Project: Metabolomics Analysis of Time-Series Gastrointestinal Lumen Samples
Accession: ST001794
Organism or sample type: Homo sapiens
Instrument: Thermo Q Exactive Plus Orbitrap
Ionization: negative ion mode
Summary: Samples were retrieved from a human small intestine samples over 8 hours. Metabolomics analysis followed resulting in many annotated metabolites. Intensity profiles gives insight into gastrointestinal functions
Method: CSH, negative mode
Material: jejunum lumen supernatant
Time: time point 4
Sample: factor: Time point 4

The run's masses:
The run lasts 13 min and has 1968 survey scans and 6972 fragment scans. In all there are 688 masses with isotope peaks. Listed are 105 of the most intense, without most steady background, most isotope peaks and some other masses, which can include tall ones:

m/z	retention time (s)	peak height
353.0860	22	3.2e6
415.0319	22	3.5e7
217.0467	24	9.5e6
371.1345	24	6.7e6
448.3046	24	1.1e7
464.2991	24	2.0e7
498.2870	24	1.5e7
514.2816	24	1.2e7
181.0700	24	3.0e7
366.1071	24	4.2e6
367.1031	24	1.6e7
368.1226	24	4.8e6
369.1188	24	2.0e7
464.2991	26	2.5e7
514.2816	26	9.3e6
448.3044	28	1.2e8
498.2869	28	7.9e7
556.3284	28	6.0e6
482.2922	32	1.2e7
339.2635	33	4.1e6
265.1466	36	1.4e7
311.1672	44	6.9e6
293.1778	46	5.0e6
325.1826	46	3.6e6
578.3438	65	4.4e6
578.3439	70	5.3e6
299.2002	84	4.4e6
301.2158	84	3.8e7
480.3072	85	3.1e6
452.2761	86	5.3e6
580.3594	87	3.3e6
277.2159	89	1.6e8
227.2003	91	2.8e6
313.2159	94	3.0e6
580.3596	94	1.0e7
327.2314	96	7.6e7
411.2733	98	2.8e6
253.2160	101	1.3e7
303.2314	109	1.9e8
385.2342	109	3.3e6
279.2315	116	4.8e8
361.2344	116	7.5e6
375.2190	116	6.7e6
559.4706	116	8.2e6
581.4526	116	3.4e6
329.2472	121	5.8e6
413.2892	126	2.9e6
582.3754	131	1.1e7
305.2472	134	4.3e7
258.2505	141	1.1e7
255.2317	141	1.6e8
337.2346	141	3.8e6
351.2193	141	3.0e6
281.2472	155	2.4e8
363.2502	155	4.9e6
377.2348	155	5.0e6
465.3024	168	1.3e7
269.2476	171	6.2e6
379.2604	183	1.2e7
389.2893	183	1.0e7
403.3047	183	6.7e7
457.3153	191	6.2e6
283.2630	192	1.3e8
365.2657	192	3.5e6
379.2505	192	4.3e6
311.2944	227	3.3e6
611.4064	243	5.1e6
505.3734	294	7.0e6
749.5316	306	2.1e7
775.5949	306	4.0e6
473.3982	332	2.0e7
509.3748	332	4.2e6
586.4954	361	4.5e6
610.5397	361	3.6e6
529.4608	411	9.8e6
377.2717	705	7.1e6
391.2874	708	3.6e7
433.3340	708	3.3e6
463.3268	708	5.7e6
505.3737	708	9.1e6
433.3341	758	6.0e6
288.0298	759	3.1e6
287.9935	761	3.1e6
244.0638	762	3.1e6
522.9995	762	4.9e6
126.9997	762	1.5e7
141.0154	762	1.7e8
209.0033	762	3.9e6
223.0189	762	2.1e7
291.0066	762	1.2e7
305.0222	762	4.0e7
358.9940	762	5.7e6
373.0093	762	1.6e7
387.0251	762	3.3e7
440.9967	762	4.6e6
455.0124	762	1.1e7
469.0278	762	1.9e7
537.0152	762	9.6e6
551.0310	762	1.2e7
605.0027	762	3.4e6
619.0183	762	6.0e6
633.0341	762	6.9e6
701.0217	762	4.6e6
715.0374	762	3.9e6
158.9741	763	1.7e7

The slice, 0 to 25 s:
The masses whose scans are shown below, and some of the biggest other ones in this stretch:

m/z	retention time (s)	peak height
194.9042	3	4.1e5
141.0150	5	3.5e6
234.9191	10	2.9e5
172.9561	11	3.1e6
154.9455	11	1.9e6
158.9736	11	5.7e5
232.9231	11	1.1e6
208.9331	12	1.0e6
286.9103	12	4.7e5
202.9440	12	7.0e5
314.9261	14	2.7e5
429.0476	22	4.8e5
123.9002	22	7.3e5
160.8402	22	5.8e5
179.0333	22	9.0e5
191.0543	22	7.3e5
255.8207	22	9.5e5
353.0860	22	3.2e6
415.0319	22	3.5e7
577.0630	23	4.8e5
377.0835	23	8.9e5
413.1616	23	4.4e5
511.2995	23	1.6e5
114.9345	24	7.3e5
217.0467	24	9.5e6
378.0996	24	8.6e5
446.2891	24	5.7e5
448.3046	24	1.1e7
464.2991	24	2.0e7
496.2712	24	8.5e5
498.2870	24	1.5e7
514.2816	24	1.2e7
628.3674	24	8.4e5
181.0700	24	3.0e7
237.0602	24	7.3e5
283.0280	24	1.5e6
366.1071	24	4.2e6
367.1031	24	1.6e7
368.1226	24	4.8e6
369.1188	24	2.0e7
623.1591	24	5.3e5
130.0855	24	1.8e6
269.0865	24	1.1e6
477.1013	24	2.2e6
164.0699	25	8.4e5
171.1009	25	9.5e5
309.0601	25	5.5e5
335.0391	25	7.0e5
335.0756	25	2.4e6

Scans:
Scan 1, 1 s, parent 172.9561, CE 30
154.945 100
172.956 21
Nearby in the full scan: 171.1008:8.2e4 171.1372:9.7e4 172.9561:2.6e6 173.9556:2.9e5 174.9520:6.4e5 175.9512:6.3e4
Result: The ion is C7H3Cl2O-. Possibly formed in the source. Estimated probability 0.96.

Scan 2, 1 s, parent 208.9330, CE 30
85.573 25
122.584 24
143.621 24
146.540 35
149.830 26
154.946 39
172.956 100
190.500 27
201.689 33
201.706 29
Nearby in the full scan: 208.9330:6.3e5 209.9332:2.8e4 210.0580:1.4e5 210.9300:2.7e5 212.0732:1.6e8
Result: C7H4Cl3O-; most likely C7H5Cl3O as [M-H]-. No structure assigned. Some main peaks are unassigned, so the spectrum may be mixed.

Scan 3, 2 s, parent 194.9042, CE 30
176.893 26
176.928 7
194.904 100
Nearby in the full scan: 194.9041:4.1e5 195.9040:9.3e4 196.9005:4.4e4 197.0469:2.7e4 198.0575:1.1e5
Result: Likely inorganic or metal-containing ion. A better scan would help confirm this. Estimated probability 0.78.

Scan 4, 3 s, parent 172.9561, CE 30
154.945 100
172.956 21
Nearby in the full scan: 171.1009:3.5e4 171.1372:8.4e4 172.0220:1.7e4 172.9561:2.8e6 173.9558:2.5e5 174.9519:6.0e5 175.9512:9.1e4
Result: The ion is C7H3Cl2O-. Possibly formed in the source. Estimated probability 0.96.

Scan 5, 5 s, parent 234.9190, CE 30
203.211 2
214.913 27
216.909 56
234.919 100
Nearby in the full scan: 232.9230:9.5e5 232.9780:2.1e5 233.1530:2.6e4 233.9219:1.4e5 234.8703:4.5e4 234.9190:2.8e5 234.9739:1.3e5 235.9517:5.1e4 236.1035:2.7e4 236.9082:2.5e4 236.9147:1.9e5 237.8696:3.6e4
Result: Losses from the precursor: H2O to 216.909, HF to 214.913. Formula: undetermined. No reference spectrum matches.

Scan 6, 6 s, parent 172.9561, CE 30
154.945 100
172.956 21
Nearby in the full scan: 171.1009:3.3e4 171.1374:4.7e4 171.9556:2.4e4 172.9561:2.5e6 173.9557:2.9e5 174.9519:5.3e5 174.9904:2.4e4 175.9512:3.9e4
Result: The ion is C7H3Cl2O-. Possibly formed in the source. Estimated probability 0.95.

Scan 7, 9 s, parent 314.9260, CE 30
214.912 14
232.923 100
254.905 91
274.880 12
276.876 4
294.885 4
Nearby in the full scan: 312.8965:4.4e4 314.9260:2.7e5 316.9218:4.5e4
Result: Likely inorganic or metal-containing ion. Estimated probability 0.80.

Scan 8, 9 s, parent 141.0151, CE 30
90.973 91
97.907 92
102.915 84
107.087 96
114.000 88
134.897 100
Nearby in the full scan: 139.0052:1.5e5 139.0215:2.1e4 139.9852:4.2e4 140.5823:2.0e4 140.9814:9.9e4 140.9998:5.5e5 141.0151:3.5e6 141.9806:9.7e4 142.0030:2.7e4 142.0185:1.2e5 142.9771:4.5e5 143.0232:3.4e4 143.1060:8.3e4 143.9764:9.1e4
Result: Likely inorganic or metal-containing ion. Estimated probability 0.65.

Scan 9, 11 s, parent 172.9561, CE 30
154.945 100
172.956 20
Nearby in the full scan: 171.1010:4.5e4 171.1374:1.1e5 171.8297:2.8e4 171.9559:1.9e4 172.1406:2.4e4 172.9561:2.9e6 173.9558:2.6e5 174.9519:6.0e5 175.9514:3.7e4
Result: The ion is C7H3Cl2O-. Possibly formed in the source. Estimated probability 0.92.

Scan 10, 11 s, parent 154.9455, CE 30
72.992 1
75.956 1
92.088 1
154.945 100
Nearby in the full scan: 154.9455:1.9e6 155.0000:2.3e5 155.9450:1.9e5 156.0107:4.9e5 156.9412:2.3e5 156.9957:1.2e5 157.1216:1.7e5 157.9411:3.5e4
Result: Best ion formula, uncertain: C7HCl2-. Possibly formed in the source.

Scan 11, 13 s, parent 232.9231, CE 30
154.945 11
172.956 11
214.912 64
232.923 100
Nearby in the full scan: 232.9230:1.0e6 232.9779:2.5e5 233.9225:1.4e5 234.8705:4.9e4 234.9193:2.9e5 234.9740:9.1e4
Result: Likely inorganic or metal-containing ion. Estimated probability 0.80.

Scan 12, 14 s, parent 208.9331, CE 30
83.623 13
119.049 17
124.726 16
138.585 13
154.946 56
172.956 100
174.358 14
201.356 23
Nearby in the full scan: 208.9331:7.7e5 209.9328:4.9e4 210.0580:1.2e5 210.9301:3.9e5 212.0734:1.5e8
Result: C7H4Cl3O-; most likely C7H5Cl3O as [M-H]-. No structure assigned. Estimated probability 0.84.
Peaks: 172.956 = C7H3Cl2O- loss of HCl

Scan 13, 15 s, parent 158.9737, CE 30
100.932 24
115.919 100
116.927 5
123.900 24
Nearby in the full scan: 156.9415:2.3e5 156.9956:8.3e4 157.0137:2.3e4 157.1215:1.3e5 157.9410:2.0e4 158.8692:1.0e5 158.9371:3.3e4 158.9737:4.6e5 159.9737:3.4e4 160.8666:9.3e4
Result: Likely inorganic or metal-containing ion. Estimated probability 0.80.

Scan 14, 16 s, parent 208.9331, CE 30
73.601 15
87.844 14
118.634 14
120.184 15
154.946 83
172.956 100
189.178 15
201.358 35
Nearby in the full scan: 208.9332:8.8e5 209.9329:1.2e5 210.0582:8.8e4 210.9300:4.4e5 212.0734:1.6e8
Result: C7H4Cl3O-; most likely C7H5Cl3O as [M-H]-. No structure assigned. Estimated probability 0.83.
Peaks: 172.956 = C7H3Cl2O- loss of HCl

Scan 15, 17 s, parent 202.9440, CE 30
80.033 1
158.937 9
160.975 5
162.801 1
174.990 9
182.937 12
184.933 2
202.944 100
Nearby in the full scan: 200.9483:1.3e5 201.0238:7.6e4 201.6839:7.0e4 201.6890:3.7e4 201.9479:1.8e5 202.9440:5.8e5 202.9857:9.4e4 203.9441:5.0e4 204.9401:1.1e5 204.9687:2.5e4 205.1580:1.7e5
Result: Likely inorganic or metal-containing ion. Estimated probability 0.80.

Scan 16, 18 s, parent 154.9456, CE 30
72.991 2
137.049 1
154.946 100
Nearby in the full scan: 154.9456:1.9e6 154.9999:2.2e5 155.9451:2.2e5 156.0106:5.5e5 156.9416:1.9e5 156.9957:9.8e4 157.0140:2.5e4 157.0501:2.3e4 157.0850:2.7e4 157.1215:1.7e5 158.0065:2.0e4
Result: Best ion formula, uncertain: C7HCl2-. Possibly formed in the source.

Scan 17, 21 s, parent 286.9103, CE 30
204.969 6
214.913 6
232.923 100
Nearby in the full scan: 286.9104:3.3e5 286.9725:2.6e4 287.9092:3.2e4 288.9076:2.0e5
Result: Likely metal adduct ion. Estimated probability 0.62.

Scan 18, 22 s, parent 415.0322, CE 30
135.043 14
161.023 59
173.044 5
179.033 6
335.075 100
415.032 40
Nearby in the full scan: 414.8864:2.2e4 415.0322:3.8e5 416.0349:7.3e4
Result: Best ion formula, uncertain: C16H15O11S-. Estimated probability 0.58.
Structure candidates for C16H16O11S [M-H]-, most likely first: O=C(C=Cc1ccc(O)c(O)c1)OC1CC(C(=O)O)=CC(O)C1OS(=O)(=O)O (27%); something else (73%)
Peaks: 135.043 = C8H7O2-; 161.023 = C9H5O3-; 173.044 = C7H9O5-; 179.033 = C9H7O4-; 335.075 = C16H15O8- loss of SO3; 415.032 = C16H15O11S- precursor

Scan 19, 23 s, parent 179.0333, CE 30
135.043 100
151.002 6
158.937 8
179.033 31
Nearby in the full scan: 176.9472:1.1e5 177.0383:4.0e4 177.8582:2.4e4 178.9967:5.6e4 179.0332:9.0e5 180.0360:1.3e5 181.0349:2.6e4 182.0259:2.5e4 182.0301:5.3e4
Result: C9H7O4-; most likely C9H8O4 as [M-H]-. No structure assigned. Estimated probability 0.88.
Structure candidates for C9H8O4 [M-H]-, most likely first: Caffeic acid, O=C(O)C=Cc1ccc(O)c(O)c1 (18%); something else (82%)
Peaks: 135.043 = C8H7O2- loss of CO2; 179.033 = C9H7O4- precursor

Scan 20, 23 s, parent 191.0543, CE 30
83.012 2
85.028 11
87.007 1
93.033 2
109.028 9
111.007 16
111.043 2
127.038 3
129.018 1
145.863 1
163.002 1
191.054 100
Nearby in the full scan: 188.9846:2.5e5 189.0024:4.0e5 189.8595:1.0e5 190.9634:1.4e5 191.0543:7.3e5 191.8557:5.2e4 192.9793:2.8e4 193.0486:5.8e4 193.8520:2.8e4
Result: Best ion formula, uncertain: C7H11O6-. A better scan would help confirm this.

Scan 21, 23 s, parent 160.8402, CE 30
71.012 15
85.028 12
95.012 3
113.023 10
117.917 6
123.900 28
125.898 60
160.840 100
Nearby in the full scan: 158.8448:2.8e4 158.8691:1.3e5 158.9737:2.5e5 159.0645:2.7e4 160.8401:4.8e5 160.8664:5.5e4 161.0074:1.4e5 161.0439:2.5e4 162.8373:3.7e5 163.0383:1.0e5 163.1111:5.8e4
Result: Likely inorganic or metal-containing ion. Estimated probability 0.80.

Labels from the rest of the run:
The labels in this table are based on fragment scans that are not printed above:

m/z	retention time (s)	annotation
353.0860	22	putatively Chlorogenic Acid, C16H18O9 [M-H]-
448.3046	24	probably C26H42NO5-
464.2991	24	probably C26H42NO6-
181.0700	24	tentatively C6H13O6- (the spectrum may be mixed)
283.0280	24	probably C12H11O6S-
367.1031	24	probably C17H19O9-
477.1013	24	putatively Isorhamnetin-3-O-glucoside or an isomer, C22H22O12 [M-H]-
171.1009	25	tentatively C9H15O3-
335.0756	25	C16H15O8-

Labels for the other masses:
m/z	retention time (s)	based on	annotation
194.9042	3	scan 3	probably an inorganic or metal-containing ion
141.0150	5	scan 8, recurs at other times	probably an inorganic or metal-containing ion (perhaps background, or a peak's tail)
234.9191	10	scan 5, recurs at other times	unknown (perhaps background, or a peak's tail)
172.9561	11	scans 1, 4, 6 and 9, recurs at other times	probably C7H3Cl2O- (perhaps background, or a peak's tail)
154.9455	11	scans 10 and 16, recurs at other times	tentatively C7HCl2- (perhaps background, or a peak's tail)
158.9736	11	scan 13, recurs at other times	probably an inorganic or metal-containing ion (perhaps background, or a peak's tail)
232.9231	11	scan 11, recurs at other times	probably an inorganic or metal-containing ion (perhaps background, or a peak's tail)
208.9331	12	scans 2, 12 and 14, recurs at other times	probably C7H5Cl3O [M-H]- (the spectrum may be mixed) (perhaps background, or a peak's tail)
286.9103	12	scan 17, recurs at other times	probably a metal adduct ion (perhaps background, or a peak's tail)
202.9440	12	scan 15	probably an inorganic or metal-containing ion
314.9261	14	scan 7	probably an inorganic or metal-containing ion
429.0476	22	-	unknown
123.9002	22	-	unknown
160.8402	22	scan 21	probably an inorganic or metal-containing ion
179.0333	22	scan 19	probably C9H8O4 [M-H]-
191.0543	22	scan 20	tentatively C7H11O6-
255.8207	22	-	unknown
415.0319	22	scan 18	tentatively C16H15O11S-
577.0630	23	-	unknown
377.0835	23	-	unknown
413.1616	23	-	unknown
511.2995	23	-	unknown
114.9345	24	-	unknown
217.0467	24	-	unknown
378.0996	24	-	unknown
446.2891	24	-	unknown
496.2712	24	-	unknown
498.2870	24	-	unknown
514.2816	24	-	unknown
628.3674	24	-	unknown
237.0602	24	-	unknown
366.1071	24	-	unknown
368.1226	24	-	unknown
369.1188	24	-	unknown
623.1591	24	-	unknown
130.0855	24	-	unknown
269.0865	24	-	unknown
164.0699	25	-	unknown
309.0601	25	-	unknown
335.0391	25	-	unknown